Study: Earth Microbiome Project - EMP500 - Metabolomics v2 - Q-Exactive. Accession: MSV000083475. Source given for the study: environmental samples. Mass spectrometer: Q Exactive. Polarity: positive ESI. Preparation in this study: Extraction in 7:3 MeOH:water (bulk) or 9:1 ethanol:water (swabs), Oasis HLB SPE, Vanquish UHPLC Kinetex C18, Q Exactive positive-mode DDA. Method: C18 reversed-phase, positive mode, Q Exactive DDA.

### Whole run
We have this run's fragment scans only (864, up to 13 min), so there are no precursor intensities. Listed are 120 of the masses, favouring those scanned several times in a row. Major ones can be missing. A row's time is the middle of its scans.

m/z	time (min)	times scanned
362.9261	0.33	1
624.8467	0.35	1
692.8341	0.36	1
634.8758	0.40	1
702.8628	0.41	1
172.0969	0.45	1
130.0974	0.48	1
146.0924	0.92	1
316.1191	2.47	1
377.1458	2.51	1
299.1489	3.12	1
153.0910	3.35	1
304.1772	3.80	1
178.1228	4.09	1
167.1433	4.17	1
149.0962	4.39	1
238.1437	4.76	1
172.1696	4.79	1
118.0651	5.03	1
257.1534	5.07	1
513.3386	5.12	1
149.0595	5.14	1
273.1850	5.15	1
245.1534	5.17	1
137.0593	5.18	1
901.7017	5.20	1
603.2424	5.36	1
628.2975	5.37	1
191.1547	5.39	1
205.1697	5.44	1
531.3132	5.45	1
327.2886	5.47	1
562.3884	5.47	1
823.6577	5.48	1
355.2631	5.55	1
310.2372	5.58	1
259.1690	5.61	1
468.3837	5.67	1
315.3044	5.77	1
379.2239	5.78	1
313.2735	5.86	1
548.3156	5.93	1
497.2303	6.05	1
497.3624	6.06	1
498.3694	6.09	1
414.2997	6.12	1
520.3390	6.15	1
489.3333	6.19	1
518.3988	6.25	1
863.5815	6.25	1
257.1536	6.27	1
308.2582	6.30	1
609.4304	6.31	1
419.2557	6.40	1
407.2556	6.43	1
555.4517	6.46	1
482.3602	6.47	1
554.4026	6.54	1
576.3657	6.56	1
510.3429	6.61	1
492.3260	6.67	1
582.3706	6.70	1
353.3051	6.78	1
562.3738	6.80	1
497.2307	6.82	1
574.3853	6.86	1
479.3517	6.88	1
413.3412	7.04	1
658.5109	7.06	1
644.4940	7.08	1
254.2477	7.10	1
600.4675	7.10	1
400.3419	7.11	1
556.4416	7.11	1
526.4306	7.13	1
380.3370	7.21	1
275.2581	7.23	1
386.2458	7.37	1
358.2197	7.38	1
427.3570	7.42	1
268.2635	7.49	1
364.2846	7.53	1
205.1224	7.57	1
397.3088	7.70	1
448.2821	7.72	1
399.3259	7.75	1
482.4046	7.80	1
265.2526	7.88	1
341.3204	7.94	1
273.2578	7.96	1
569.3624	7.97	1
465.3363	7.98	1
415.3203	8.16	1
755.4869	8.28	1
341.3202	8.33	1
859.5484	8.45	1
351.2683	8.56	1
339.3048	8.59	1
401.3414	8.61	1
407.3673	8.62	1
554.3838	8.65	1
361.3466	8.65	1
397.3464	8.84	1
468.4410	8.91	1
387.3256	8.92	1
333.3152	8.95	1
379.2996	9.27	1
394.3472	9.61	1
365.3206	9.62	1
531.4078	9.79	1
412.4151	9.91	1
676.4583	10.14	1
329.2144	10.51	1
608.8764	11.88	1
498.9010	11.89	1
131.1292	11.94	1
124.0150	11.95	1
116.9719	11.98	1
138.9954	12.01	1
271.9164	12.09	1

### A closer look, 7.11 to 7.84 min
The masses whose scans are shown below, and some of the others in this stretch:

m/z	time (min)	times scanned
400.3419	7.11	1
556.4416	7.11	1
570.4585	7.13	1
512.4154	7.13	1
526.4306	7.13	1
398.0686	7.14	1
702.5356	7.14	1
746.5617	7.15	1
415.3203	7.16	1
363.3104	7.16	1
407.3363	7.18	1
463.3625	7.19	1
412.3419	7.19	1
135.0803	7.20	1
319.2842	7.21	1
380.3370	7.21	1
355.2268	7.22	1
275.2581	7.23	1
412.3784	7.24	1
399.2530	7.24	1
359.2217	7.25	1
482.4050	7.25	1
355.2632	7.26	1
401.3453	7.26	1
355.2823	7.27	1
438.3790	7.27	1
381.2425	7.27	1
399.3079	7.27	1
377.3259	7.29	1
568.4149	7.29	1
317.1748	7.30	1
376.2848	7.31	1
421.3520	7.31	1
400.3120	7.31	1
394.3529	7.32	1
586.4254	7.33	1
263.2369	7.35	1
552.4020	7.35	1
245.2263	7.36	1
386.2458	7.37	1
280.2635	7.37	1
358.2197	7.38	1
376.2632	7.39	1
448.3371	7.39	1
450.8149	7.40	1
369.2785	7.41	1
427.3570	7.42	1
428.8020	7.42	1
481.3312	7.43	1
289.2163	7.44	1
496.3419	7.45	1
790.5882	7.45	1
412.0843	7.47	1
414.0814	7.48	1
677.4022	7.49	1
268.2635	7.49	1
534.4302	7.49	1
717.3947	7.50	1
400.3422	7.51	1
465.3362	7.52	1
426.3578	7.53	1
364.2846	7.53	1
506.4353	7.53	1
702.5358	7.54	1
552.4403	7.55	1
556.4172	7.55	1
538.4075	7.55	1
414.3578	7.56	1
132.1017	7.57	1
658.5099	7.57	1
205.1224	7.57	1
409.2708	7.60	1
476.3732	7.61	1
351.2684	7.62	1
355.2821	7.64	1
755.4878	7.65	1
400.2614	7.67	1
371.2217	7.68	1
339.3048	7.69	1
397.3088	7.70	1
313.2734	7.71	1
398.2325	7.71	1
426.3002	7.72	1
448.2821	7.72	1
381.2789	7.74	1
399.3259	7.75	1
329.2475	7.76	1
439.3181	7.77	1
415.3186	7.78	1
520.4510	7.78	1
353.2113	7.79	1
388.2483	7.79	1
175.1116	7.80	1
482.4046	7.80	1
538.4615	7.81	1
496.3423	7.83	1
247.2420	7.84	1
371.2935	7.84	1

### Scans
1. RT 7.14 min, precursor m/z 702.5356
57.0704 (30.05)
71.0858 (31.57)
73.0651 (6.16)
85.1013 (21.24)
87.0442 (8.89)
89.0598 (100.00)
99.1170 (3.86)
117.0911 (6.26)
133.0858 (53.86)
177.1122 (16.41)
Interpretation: Ion C35H76NO12+, likely [M+NH4]+ of C35H72O12; structure open. Confidence 0.96.
Annotated peaks:
  57.0704 C4H9+
  71.0858 C5H11+
  73.0651 C4H9O+
  85.1013 C6H13+
  87.0442 C4H7O2+
  89.0598 C4H9O2+
  117.0911 C6H13O2+
  133.0858 C6H13O3+
  177.1122 C8H17O4+

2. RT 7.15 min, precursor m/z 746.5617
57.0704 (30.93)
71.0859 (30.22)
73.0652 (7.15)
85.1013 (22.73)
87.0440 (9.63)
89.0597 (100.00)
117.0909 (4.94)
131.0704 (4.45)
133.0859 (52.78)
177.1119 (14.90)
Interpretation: Ion C37H80NO13+, likely [M+NH4]+ of C37H76O13; structure open. Confidence 0.98. Class: Organooxygen compounds.
Annotated peaks:
  57.0704 C4H9+
  71.0859 C5H11+
  73.0652 C4H9O+
  85.1013 C6H13+
  87.0440 C4H7O2+
  89.0597 C4H9O2+
  117.0909 C6H13O2+
  131.0704 C6H11O3+
  133.0859 C6H13O3+
  177.1119 C8H17O4+

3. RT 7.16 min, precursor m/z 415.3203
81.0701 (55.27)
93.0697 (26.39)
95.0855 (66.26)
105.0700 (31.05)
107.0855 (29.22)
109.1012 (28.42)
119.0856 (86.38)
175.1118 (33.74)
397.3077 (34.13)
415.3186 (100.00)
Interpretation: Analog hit: cholestan-6-oxo-3,5-diol (LMST01010126) | CC(C)CCCC(C)C1CCC2C3CC(=O)C4(O)CC(O)CCC4(C)C3CCC12C | [M+H-H2O]+ | delta +13.9793 | +O -H2. Ion formula C27H43O3+. The link is tentative.
Annotated peaks:
  81.0701 C6H9+
  93.0697 C7H9+
  95.0855 C7H11+
  105.0700 C8H9+
  107.0855 C8H11+
  109.1012 C8H13+
  119.0856 C9H11+
  175.1118 C12H15O+
  415.3186 C27H43O3+ precursor

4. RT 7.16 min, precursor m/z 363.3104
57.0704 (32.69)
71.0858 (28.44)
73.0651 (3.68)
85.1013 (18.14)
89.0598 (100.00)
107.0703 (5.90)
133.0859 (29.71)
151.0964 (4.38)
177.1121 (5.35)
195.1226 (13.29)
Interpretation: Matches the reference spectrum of 3,6,9,12-Tetraoxatetracosan-1-ol. Formula C20H42O5, ion [M+H]+, structure CCCCCCCCCCCCOCCOCCOCCOCCO. Branching and double-bond position are not determined by this spectrum.
Annotated peaks:
  57.0704 C4H9+
  71.0858 C5H11+
  73.0651 C4H9O+
  85.1013 C6H13+
  107.0703 C4H11O3+
  151.0964 C6H15O4+
  195.1226 C8H19O5+

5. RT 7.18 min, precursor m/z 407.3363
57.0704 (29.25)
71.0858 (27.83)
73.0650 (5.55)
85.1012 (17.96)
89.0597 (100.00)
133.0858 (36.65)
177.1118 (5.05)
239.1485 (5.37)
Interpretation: [M+H]+ of Laureth-5 (C22H46O6); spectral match. CCCCCCCCCCCCOCCOCCOCCOCCOCCO The spectrum does not place double bonds or branches.
Annotated peaks:
  57.0704 C4H9+
  71.0858 C5H11+
  73.0650 C4H9O+
  85.1012 C6H13+
  239.1485 C10H23O6+

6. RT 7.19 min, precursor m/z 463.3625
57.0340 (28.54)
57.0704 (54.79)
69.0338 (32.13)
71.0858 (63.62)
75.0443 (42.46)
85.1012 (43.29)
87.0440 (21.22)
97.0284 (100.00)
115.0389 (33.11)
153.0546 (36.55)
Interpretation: Ion formula C25H51O7+; adduct and structure open. Confidence 0.95.
Annotated peaks:
  57.0340 C3H5O+
  57.0704 C4H9+
  69.0338 C4H5O+
  71.0858 C5H11+
  75.0443 C3H7O2+
  85.1012 C6H13+
  87.0440 C4H7O2+
  97.0284 C5H5O2+
  115.0389 C5H7O3+
  153.0546 C8H9O3+

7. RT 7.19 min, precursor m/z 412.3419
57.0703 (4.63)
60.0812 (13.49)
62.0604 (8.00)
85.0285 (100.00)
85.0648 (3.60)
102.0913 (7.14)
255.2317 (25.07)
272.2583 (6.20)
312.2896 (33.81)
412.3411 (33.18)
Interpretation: [M+H]+ of CAR 17:1, C24H45NO4 (rule-based lipid annotation). The chain is known only by its carbons and double bonds.
Annotated peaks:
  57.0703 C4H9+
  60.0812 C3H10N+
  62.0604 C2H8NO+
  85.0285 C4H5O2+
  102.0913 C5H12NO+
  255.2317 C16H31O2+
  272.2583 C16H34NO2+
  312.2896 C19H38NO2+
  412.3411 C24H46NO4+ precursor

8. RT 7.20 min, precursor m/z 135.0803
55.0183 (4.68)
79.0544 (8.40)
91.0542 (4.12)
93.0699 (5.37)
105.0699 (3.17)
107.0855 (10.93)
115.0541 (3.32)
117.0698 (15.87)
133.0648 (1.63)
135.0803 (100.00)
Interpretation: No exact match. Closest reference: cinnamaldehyde, O=CC=Cc1ccccc1 ([M+H]+ 133.0648), shifted by +2.0157 (+H2). Likely C9H10O, observed as [M+H]+. Likely change: two more hydrogens (a reduced form). The scaffold is a hypothesis.
Annotated peaks:
  55.0183 C3H3O+ (loss of C6H8)
  79.0544 C6H7+ (loss of C3H4O)
  91.0542 C7H7+ (loss of C2H4O)
  93.0699 C7H9+ (loss of C2H2O)
  105.0699 C8H9+ (loss of CH2O)
  107.0855 C8H11+ (loss of CO)
  117.0698 C9H9+ (loss of H2O)
  135.0803 C9H11O+ precursor

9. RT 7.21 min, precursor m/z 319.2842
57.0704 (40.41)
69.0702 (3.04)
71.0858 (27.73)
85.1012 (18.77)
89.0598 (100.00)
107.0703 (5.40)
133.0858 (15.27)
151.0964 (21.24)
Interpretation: Triethylene Glycol Monododecyl Ether, C18H38O4, [M+H]+, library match (level 2). SMILES CCCCCCCCCCCCOCCOCCOCCO Chain, branch and double-bond positions are not determined.
Annotated peaks:
  57.0704 C4H9+
  71.0858 C5H11+
  85.1012 C6H13+
  107.0703 C4H11O3+
  151.0964 C6H15O4+

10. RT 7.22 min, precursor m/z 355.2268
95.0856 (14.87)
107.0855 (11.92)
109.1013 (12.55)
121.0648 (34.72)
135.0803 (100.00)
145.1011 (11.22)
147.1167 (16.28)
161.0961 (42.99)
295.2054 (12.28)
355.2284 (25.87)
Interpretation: Ion formula C23H31O3+; adduct and structure open. Confidence 0.99.
Annotated peaks:
  95.0856 C7H11+
  107.0855 C8H11+
  109.1013 C8H13+
  121.0648 C8H9O+
  135.0803 C9H11O+
  145.1011 C11H13+
  147.1167 C11H15+
  161.0961 C11H13O+
  295.2054 C21H27O+ (loss of C2H4O2)
  355.2284 C23H31O3+ precursor

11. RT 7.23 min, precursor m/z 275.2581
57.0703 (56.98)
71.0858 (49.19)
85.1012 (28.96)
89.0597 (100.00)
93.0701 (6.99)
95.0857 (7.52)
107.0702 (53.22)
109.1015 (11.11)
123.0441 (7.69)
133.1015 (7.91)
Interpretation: Likely 2-(2-dodecoxyethoxy)ethanol, CCCCCCCCCCCCOCCOCCO or a close isomer (C16H34O3, [M+H]+). Confidence 0.75. Class: Organooxygen compounds.
Annotated peaks:
  57.0703 C4H9+
  71.0858 C5H11+
  85.1012 C6H13+
  93.0701 C7H9+
  95.0857 C7H11+
  107.0702 C4H11O3+
  109.1015 C8H13+

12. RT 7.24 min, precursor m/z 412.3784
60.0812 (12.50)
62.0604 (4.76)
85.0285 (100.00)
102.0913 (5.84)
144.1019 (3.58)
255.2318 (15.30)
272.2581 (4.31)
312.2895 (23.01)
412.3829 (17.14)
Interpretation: Ion formula C25H50NO3+; adduct and structure open. Confidence 0.99.
Chance of each structure:
  CCCCCCCCC=CCCCCCCCCOC(=O)CC(O)C[N+](C)(C)C as [M]+ (6%)
  CCCCCCC=CCCCCCCCCCCOC(CC(=O)[O-])C[N+](C)(C)C as [M+H]+ (4%)
  none of these (90%)
Annotated peaks:
  60.0812 C3H10N+
  62.0604 C2H8NO+
  85.0285 C4H5O2+
  102.0913 C5H12NO+
  255.2318 C16H31O2+
  272.2581 C16H34NO2+
  312.2895 C19H38NO2+
  412.3829 C25H50NO3+ precursor

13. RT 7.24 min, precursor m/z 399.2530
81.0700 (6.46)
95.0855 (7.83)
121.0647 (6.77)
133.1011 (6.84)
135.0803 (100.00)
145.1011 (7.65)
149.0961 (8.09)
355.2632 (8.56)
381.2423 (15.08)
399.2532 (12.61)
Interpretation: [M+H]+ of C25H34O4; a weak lead is CC(=CCCc1ccoc1)CCC=C(C)CCCC(C)=Cc1oc(O)c(C)c1O or something close to it. Confidence 0.52.
Chance of each structure for C25H34O4 [M+H]+:
  CC(=CCCc1ccoc1)CCC=C(C)CCCC(C)=Cc1oc(O)c(C)c1O (24%)
  none of these (76%)
Annotated peaks:
  81.0700 C6H9+
  95.0855 C7H11+
  121.0647 C8H9O+
  133.1011 C10H13+
  135.0803 C9H11O+
  145.1011 C11H13+
  149.0961 C10H13O+
  355.2632 C24H35O2+ (loss of CO2)
  381.2423 C25H33O3+ (loss of H2O)
  399.2532 C25H35O4+ precursor

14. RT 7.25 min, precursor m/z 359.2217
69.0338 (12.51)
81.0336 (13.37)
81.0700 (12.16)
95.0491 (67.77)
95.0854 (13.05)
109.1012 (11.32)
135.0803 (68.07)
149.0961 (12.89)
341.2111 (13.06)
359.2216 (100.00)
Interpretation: Ion formula C22H31O4+; adduct and structure open. Confidence 1.00.
Annotated peaks:
  69.0338 C4H5O+
  81.0336 C5H5O+
  81.0700 C6H9+
  95.0491 C6H7O+
  95.0854 C7H11+
  109.1012 C8H13+
  135.0803 C9H11O+
  149.0961 C10H13O+
  341.2111 C22H29O3+ (loss of H2O)
  359.2216 C22H31O4+ precursor

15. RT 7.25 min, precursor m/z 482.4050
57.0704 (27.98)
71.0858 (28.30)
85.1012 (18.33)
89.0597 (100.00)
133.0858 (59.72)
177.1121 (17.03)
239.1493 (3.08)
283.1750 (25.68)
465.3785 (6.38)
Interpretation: Ion C25H56NO7+, likely [M+NH4]+ of C25H52O7; structure open. Confidence 1.00. Class: Organooxygen compounds.
Annotated peaks:
  57.0704 C4H9+
  71.0858 C5H11+
  85.1012 C6H13+
  283.1750 C12H27O7+
  465.3785 C25H53O7+ (loss of NH3)

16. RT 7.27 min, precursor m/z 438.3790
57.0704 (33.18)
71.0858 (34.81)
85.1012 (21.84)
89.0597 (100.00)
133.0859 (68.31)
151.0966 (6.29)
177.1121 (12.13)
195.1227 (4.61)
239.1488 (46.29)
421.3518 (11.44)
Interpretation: Ion C23H52NO6+, likely [M+NH4]+ of C23H48O6; structure open. Confidence 0.99.
Annotated peaks:
  57.0704 C4H9+
  71.0858 C5H11+
  85.1012 C6H13+
  151.0966 C6H15O4+
  195.1227 C8H19O5+
  239.1488 C10H23O6+
  421.3518 C23H49O6+ (loss of NH3)

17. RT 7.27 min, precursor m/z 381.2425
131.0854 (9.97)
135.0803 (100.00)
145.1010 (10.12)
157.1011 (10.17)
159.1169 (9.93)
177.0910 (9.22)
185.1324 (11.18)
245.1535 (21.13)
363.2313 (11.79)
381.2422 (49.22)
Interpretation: Comes out with scan 13, and together they fit one molecule, C25H34O4, as [M+H]+ there and [M+H-H2O]+ here. So this ion is probably C25H33O3+.
Annotated peaks:
  131.0854 C10H11+
  135.0803 C9H11O+
  145.1010 C11H13+
  157.1011 C12H13+
  159.1169 C12H15+
  177.0910 C11H13O2+
  185.1324 C14H17+
  245.1535 C16H21O2+
  363.2313 C25H31O2+ (loss of H2O)
  381.2422 C25H33O3+ precursor

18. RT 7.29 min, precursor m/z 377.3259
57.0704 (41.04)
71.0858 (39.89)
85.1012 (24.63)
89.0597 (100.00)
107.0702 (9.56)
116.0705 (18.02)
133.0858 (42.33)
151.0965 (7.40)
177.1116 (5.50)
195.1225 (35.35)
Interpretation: [M+H]+ of C21H44O5; a weak lead is 2-[2-[2-(2-tridecoxyethoxy)ethoxy]ethoxy]ethanol, CCCCCCCCCCCCCOCCOCCOCCOCCO or something close to it. Confidence 0.57. Class: Organooxygen compounds.
Annotated peaks:
  57.0704 C4H9+
  71.0858 C5H11+
  85.1012 C6H13+
  107.0702 C4H11O3+
  151.0965 C6H15O4+
  195.1225 C8H19O5+

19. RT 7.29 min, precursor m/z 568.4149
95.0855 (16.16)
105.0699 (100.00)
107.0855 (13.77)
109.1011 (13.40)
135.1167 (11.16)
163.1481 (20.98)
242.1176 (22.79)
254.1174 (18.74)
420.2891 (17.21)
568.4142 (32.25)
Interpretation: Formula candidates: C39H54NO2+, score 0.82. If C39H54NO2+: fragments: 420.2891 C28H38NO2+, 254.1174 C16H16NO2+, 242.1176 C15H16NO2+, 163.1481 C12H19+, 109.1011 C8H13+, 107.0855 C8H11+, 105.0699 C8H9+, 95.0855 C7H11+.

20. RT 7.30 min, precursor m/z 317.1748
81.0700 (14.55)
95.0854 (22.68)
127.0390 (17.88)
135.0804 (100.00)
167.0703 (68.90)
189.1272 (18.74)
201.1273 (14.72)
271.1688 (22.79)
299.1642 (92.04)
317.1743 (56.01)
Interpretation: Ion formula C19H25O4+; adduct and structure open. Confidence 1.00.
Annotated peaks:
  81.0700 C6H9+
  95.0854 C7H11+
  127.0390 C6H7O3+
  135.0804 C9H11O+
  167.0703 C9H11O3+
  189.1272 C13H17O+
  201.1273 C14H17O+
  271.1688 C18H23O2+ (loss of CH2O2)
  299.1642 C19H23O3+ (loss of H2O)
  317.1743 C19H25O4+ precursor

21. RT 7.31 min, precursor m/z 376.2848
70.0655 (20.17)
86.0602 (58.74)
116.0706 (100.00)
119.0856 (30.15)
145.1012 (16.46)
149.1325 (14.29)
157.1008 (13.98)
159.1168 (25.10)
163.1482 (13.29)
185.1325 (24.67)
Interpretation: Ion C23H38NO3+, likely [M+H]+ of C23H37NO3; structure open. Confidence 0.89. Class: Carboxylic acids and derivatives.
Annotated peaks:
  70.0655 C4H8N+
  86.0602 C4H8NO+
  116.0706 C5H10NO2+
  119.0856 C9H11+
  145.1012 C11H13+
  157.1008 C12H13+
  159.1168 C12H15+
  163.1482 C12H19+
  185.1325 C14H17+

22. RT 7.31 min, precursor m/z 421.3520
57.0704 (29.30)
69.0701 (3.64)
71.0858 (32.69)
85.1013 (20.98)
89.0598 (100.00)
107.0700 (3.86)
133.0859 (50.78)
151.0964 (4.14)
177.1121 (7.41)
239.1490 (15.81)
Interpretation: Comes out with scan 16, and together they fit one molecule, C23H48O6, as [M+NH4]+ there and [M+H]+ here. The ion is then C23H49O6+.
Annotated peaks:
  57.0704 C4H9+
  71.0858 C5H11+
  85.1013 C6H13+
  151.0964 C6H15O4+
  239.1490 C10H23O6+

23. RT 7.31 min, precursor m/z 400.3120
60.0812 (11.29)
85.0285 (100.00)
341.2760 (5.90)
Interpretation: Low-mass fragments fit 85.0285 C4H5O2+, 60.0812 C3H10N+. Possible markers: 85.0285 (the acylcarnitine marker).

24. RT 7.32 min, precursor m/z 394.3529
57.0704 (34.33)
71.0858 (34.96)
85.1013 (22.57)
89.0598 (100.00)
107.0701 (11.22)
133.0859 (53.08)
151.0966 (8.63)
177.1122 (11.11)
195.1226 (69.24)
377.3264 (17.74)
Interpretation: Elutes with scan 18, and together they fit one molecule, C21H44O5, as [M+H]+ there and [M+NH4]+ here. So this ion is probably C21H48NO5+.
Annotated peaks:
  57.0704 C4H9+
  71.0858 C5H11+
  85.1013 C6H13+
  107.0701 C4H11O3+
  151.0966 C6H15O4+
  195.1226 C8H19O5+
  377.3264 C21H45O5+ (loss of NH3)

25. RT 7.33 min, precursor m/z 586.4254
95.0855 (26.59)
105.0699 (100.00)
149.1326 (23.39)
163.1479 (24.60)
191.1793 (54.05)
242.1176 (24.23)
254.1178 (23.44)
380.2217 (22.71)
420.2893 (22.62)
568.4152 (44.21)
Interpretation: Level 4: C39H56NO3+.
Annotated peaks:
  95.0855 C7H11+
  105.0699 C8H9+
  163.1479 C12H19+
  191.1793 C14H23+
  242.1176 C15H16NO2+
  254.1178 C16H16NO2+
  380.2217 C24H30NO3+
  420.2893 C28H38NO2+
  568.4152 C39H54NO2+ (loss of H2O)

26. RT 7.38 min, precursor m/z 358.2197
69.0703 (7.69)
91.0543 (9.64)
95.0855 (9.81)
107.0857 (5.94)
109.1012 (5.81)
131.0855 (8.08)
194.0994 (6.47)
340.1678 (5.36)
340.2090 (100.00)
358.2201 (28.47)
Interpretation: Formula candidates: C22H32NOS+, score 0.87. Top candidate: [M+H]+ of C22H31NOS. If C22H32NOS+: fragments: 340.2090 C22H30NS+, 194.0994 C11H16NS+, 131.0855 C10H11+, 109.1012 C8H13+, 107.0857 C8H11+, 95.0855 C7H11+, 91.0543 C7H7+, 69.0703 C5H9+. Losses from the precursor: H2O to 340.2090.

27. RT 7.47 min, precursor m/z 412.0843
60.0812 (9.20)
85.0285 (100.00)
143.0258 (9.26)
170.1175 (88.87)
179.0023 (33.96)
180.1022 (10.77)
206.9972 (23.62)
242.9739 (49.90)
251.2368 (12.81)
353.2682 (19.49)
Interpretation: Low-mass fragments fit 170.1175 C9H16NO2+, 85.0285 C4H5O2+, 60.0812 C3H10N+. Possible markers: 85.0285 (the acylcarnitine marker).

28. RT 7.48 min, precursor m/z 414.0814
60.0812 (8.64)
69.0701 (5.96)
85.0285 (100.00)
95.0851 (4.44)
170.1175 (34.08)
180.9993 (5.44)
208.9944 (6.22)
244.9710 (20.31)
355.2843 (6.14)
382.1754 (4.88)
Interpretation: Low-mass fragments fit 170.1175 C9H16NO2+, 85.0285 C4H5O2+, 69.0701 C5H9+, 60.0812 C3H10N+. Possible markers: 85.0285 (the acylcarnitine marker).

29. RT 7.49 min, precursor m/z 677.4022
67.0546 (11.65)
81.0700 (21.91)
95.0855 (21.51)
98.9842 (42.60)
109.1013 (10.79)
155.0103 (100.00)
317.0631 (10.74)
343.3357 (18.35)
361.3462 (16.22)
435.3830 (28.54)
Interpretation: Formula candidates: C34H62O11P+, score 0.43; C39H58NaO8+, score 0.11. Low-mass fragments fit 109.1013 C8H13+, 95.0855 C7H11+, 81.0700 C6H9+, 67.0546 C5H7+.

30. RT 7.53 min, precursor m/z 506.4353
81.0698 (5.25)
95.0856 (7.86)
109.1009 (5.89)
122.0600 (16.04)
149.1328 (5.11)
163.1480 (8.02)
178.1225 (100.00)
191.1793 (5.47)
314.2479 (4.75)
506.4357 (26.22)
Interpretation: Level 4: C35H56NO+.
Annotated peaks:
  81.0698 C6H9+
  95.0856 C7H11+
  109.1009 C8H13+
  122.0600 C7H8NO+
  163.1480 C12H19+
  178.1225 C11H16NO+
  191.1793 C14H23+
  314.2479 C21H32NO+
  506.4357 C35H56NO+ precursor

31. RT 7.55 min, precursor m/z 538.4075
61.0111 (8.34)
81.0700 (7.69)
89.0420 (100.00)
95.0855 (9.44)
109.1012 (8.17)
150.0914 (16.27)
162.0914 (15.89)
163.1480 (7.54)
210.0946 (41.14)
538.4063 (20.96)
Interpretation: Formula candidates: C35H56NOS+, score 0.69. Top candidate: [M+H]+ of C35H55NOS. If C35H56NOS+: assigned product ions: 210.0946 C11H16NOS+, 163.1480 C12H19+, 162.0914 C10H12NO+, 150.0914 C9H12NO+, 109.1012 C8H13+, 95.0855 C7H11+, 89.0420 C4H9S+, 81.0700 C6H9+, 61.0111 C2H5S+.

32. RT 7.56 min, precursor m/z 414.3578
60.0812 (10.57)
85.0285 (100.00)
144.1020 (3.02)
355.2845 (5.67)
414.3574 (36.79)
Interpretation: [M+H]+ of CAR 17:0, C24H47NO4 (rule-based lipid annotation). Branching and the place of the chain on the backbone are not determined.
Annotated peaks:
  60.0812 C3H10N+
  85.0285 C4H5O2+
  355.2845 C21H39O4+ (loss of C3H9N)
  414.3574 C24H48NO4+ precursor

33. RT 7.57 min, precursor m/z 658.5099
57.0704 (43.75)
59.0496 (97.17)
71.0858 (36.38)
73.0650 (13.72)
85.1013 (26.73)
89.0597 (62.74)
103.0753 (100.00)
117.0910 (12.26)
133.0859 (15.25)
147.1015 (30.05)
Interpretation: Ion C33H72NO11+, likely [M+NH4]+ of C33H68O11; structure open. Confidence 1.00.
Chance of each structure for C33H68O11 [M+NH4]+:
  CCCCCCCCCCCCOCCOCCOCCOCCOCCOCCOCCOCCOCCOCCOC (50%)
  CCCCCCCCCCCCOCCOCCCOCCOCCOCCOCCOCCOCCOCCOCCO (7%)
  CCCCCCCCCCCCOCCOCCOCCOCCOCCOCCOCCOCCOCCOCCCO (3%)
  none of these (40%)
Annotated peaks:
  57.0704 C4H9+
  59.0496 C3H7O+
  71.0858 C5H11+
  73.0650 C4H9O+
  85.1013 C6H13+
  89.0597 C4H9O2+
  103.0753 C5H11O2+
  117.0910 C6H13O2+
  133.0859 C6H13O3+
  147.1015 C7H15O3+

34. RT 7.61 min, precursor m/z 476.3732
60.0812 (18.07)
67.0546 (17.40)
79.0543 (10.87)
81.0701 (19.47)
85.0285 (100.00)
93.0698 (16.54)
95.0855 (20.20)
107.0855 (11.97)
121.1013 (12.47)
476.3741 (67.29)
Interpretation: Ion formula C29H50NO4+; adduct and structure open. Confidence 1.00.
Annotated peaks:
  60.0812 C3H10N+
  67.0546 C5H7+
  79.0543 C6H7+
  81.0701 C6H9+
  85.0285 C4H5O2+
  93.0698 C7H9+
  95.0855 C7H11+
  107.0855 C8H11+
  476.3741 C29H50NO4+ precursor

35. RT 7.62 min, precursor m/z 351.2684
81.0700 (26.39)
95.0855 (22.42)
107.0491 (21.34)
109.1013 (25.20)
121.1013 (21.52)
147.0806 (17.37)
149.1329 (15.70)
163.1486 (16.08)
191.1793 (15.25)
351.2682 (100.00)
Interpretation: Tentative composition C25H35O+. Confidence 0.80.
Annotated peaks:
  81.0700 C6H9+
  95.0855 C7H11+
  107.0491 C7H7O+
  109.1013 C8H13+
  147.0806 C10H11O+
  163.1486 C12H19+
  191.1793 C14H23+
  351.2682 C25H35O+ precursor

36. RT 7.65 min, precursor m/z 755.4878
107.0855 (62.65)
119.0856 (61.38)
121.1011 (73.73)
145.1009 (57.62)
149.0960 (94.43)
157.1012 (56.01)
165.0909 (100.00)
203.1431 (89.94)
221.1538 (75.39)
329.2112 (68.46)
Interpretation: Formula candidates: C48H67O7+, score 0.69; C41H72O10P+, score 0.10. Top candidate: [M+H]+ of C48H66O7. If C48H67O7+: fragment formulas: 329.2112 C21H29O3+, 221.1538 C14H21O2+, 203.1431 C14H19O+, 165.0909 C10H13O2+, 157.1012 C12H13+, 149.0960 C10H13O+, 145.1009 C11H13+, 119.0856 C9H11+, 107.0855 C8H11+.

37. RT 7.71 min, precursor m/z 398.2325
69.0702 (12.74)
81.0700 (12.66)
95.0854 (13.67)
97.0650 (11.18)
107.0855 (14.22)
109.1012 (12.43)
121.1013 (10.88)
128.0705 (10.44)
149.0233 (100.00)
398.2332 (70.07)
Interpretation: Tentatively Diethylamino hydroxybenzoyl hexyl benzoate, CCCCCCOC(=O)c1ccccc1C(=O)c1ccc(N(CC)CC)cc1O (C24H31NO4, [M+H]+). Confidence 0.56.
Chance of each structure for C24H31NO4 [M+H]+:
  Diethylamino hydroxybenzoyl hexyl benzoate, CCCCCCOC(=O)c1ccccc1C(=O)c1ccc(N(CC)CC)cc1O (56%)
  none of these (44%)
Annotated peaks:
  69.0702 C5H9+
  81.0700 C6H9+
  95.0854 C7H11+
  97.0650 C6H9O+
  107.0855 C8H11+
  109.1012 C8H13+
  128.0705 C6H10NO2+
  149.0233 C8H5O3+
  398.2332 C24H32NO4+ precursor

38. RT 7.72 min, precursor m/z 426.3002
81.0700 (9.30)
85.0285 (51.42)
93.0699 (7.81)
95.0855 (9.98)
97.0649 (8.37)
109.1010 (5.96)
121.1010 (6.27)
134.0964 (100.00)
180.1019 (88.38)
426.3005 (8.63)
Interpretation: Ion C27H40NO3+, likely [M+H]+ of C27H39NO3; structure open. Confidence 0.86.
Chance of each structure for C27H39NO3 [M+H]+:
  Spongidepsin, C#CCCCC1CC(C)CCC(C)CC(C)C(=O)N(C)C(Cc2ccccc2)C(=O)O1 (44%)
  none of these (56%)
Annotated peaks:
  81.0700 C6H9+
  85.0285 C4H5O2+
  93.0699 C7H9+
  95.0855 C7H11+
  97.0649 C6H9O+
  109.1010 C8H13+
  134.0964 C9H12N+
  180.1019 C10H14NO2+
  426.3005 C27H40NO3+ precursor

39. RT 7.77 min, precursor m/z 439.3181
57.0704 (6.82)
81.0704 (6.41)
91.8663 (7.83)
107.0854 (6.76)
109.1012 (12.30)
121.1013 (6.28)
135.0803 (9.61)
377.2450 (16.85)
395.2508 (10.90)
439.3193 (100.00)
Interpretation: Ion formula C27H44NaO3+; adduct and structure open. Another ion of the same compound would help confirm this. Confidence 0.95.
Annotated peaks:
  57.0704 C4H9+
  81.0704 C6H9+
  107.0854 C8H11+
  109.1012 C8H13+
  135.0803 C9H11O+
  439.3193 C27H44NaO3+ precursor

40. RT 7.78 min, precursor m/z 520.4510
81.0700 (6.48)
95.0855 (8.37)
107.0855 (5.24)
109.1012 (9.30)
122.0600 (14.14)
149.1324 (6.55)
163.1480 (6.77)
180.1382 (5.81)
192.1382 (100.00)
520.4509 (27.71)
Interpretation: Ion C36H58NO+, likely [M+H]+ of C36H57NO; structure open. Confidence 0.85.
Annotated peaks:
  81.0700 C6H9+
  95.0855 C7H11+
  107.0855 C8H11+
  109.1012 C8H13+
  122.0600 C7H8NO+
  163.1480 C12H19+
  180.1382 C11H18NO+
  192.1382 C12H18NO+
  520.4509 C36H58NO+ precursor

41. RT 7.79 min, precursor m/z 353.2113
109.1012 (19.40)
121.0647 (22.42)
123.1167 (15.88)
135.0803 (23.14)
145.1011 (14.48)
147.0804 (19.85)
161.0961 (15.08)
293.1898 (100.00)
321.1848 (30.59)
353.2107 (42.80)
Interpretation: Ion formula C23H29O3+; adduct and structure open. Confidence 0.99.
Annotated peaks:
  109.1012 C8H13+
  121.0647 C8H9O+
  135.0803 C9H11O+
  145.1011 C11H13+
  147.0804 C10H11O+
  161.0961 C11H13O+
  293.1898 C21H25O+ (loss of C2H4O2)
  321.1848 C22H25O2+ (loss of CH4O)
  353.2107 C23H29O3+ precursor

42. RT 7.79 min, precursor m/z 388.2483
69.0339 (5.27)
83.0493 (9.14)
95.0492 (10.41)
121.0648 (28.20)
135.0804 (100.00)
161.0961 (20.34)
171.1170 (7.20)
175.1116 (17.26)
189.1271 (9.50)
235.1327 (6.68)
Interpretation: Ion formula C23H34NO4+; adduct and structure open. Confidence 0.97.
Annotated peaks:
  69.0339 C4H5O+
  83.0493 C5H7O+
  95.0492 C6H7O+
  121.0648 C8H9O+
  135.0804 C9H11O+
  161.0961 C11H13O+
  171.1170 C13H15+
  175.1116 C12H15O+
  189.1271 C13H17O+
  235.1327 C14H19O3+

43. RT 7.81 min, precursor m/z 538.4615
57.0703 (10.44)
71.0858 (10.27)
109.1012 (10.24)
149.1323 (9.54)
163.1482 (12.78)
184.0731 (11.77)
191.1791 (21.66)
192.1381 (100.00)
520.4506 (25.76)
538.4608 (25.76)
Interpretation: Ion formula C36H60NO2+; adduct and structure open. Confidence 0.92.
Annotated peaks:
  57.0703 C4H9+
  71.0858 C5H11+
  109.1012 C8H13+
  163.1482 C12H19+
  191.1791 C14H23+
  192.1381 C12H18NO+
  520.4506 C36H58NO+ (loss of H2O)
  538.4608 C36H60NO2+ precursor

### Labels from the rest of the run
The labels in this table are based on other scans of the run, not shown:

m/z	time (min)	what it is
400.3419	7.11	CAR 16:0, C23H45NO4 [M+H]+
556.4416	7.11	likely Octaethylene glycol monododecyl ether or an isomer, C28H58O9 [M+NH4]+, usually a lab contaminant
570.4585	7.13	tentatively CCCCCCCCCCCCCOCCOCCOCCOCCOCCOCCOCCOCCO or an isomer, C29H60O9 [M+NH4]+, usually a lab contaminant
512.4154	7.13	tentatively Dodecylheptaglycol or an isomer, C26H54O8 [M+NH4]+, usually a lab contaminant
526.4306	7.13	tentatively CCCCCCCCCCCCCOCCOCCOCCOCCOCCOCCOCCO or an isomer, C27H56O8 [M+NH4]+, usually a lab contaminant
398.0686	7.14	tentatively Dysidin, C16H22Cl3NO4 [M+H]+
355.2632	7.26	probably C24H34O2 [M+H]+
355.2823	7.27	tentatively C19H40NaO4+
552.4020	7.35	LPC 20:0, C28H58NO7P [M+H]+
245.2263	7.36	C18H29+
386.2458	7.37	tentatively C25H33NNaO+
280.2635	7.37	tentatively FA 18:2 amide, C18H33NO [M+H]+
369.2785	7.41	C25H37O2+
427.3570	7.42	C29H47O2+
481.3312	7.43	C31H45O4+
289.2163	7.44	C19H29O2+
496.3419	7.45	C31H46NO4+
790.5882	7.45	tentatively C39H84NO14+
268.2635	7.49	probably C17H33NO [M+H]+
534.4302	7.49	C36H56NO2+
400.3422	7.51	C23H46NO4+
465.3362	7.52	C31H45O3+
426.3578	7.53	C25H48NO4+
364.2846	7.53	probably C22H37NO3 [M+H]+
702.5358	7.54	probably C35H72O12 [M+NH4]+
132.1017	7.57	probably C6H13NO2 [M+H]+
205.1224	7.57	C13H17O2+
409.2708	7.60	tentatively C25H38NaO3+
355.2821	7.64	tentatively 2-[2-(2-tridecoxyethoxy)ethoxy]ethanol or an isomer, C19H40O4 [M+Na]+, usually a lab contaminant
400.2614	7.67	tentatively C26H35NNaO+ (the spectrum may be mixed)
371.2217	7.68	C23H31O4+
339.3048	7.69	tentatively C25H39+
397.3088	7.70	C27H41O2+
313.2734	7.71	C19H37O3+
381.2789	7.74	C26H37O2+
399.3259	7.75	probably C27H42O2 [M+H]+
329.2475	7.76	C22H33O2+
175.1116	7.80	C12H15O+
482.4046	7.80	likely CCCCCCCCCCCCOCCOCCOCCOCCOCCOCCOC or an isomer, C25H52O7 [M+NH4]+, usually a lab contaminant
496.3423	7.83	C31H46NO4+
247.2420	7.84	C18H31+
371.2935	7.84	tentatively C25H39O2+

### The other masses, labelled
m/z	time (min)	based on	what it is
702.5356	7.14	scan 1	probably C35H72O12 [M+NH4]+
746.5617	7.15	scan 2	probably C37H76O13 [M+NH4]+
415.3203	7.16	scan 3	C27H43O3+
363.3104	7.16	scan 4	putatively 3,6,9,12-Tetraoxatetracosan-1-ol or an isomer, C20H42O5 [M+H]+, usually a lab contaminant
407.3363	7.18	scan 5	putatively Laureth-5 or an isomer, C22H46O6 [M+H]+, usually a lab contaminant
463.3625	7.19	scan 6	C25H51O7+
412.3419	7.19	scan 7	CAR 17:1, C24H45NO4 [M+H]+
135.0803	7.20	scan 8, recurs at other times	probably C9H10O [M+H]+ (perhaps background, or a peak's tail)
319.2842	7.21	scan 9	putatively Triethylene Glycol Monododecyl Ether or an isomer, C18H38O4 [M+H]+, usually a lab contaminant
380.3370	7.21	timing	probably [M+NH4]+ of the molecule that gives 363.3104 (putatively 3,6,9,12-Tetraoxatetracosan-1-ol or an isomer), usually a lab contaminant
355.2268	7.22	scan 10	C23H31O3+
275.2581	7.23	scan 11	likely 2-(2-dodecoxyethoxy)ethanol or an isomer, C16H34O3 [M+H]+, usually a lab contaminant
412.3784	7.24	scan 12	C25H50NO3+
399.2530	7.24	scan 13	tentatively CC(=CCCc1ccoc1)CCC=C(C)CCCC(C)=Cc1oc(O)c(C)c1O or an isomer, C25H34O4 [M+H]+
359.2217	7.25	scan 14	C22H31O4+
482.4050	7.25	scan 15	probably C25H52O7 [M+NH4]+, in a PEG-type series, so probably a contaminant
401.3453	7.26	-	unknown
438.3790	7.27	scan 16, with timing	probably [M+NH4]+ of the molecule that gives 421.3520 (C23H48O6)
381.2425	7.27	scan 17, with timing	probably [M+H-H2O]+ of the molecule that gives 399.2530 (C25H34O4)
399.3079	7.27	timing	probably [M+Na]+ of the molecule that gives 377.3259 (C21H44O5), usually a lab contaminant
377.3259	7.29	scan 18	tentatively 2-[2-[2-(2-tridecoxyethoxy)ethoxy]ethoxy]ethanol or an isomer, C21H44O5 [M+H]+, usually a lab contaminant
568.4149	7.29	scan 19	unknown
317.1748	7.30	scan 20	C19H25O4+
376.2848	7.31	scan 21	probably C23H37NO3 [M+H]+
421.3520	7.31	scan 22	probably C23H48O6 [M+H]+
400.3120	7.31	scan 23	unknown
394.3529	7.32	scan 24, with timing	probably [M+NH4]+ of the molecule that gives 377.3259 (C21H44O5), usually a lab contaminant
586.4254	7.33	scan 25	C39H56NO3+
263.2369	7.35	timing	probably [M+H-NH3]+ of the molecule that gives 280.2635 (tentatively FA 18:2 amide)
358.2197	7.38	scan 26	unknown
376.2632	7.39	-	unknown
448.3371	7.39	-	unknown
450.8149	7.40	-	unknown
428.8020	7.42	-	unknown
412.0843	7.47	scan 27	unknown
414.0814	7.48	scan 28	unknown
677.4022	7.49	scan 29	unknown
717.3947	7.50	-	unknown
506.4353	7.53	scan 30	C35H56NO+
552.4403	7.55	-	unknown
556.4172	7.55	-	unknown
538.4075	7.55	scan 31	unknown
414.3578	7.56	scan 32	CAR 17:0, C24H47NO4 [M+H]+
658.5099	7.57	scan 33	probably C33H68O11 [M+NH4]+
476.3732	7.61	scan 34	C29H50NO4+
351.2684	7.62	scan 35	tentatively C25H35O+
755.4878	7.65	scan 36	unknown
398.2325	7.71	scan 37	tentatively Diethylamino hydroxybenzoyl hexyl benzoate, C24H31NO4 [M+H]+
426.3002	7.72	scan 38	probably C27H39NO3 [M+H]+
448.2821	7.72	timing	probably [M+Na]+ of the molecule that gives 426.3002 (C27H39NO3)
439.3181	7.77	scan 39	probably C27H44NaO3+
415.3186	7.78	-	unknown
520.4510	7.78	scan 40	probably C36H57NO [M+H]+
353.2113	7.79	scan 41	C23H29O3+
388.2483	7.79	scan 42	C23H34NO4+
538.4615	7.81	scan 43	C36H60NO2+

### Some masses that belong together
- At 7.16 min, 2 masses probably come from one molecule, putatively 3,6,9,12-Tetraoxatetracosan-1-ol or an isomer (C20H42O5), usually a lab contaminant: 363.3104 [M+H]+ and 380.3370 [M+NH4]+.
- At 7.24 min, 2 masses probably come from one molecule, tentatively CC(=CCCc1ccoc1)CCC=C(C)CCCC(C)=Cc1oc(O)c(C)c1O or an isomer (C25H34O4): 399.2530 [M+H]+ and 381.2425 [M+H-H2O]+.
- At 7.29 min, 3 masses probably come from one molecule, tentatively 2-[2-[2-(2-tridecoxyethoxy)ethoxy]ethoxy]ethanol or an isomer (C21H44O5), usually a lab contaminant: 377.3259 [M+H]+, 399.3079 [M+Na]+ and 394.3529 [M+NH4]+.
- At 7.31 min, 2 masses probably come from one molecule, C23H48O6: 421.3520 [M+H]+ and 438.3790 [M+NH4]+.
- At 7.37 min, 2 masses probably come from one molecule, tentatively FA 18:2 amide (C18H33NO): 280.2635 [M+H]+ and 263.2369 [M+H-NH3]+.
- At 7.72 min, 2 masses probably come from one molecule, C27H39NO3: 426.3002 [M+H]+ and 448.2821 [M+Na]+.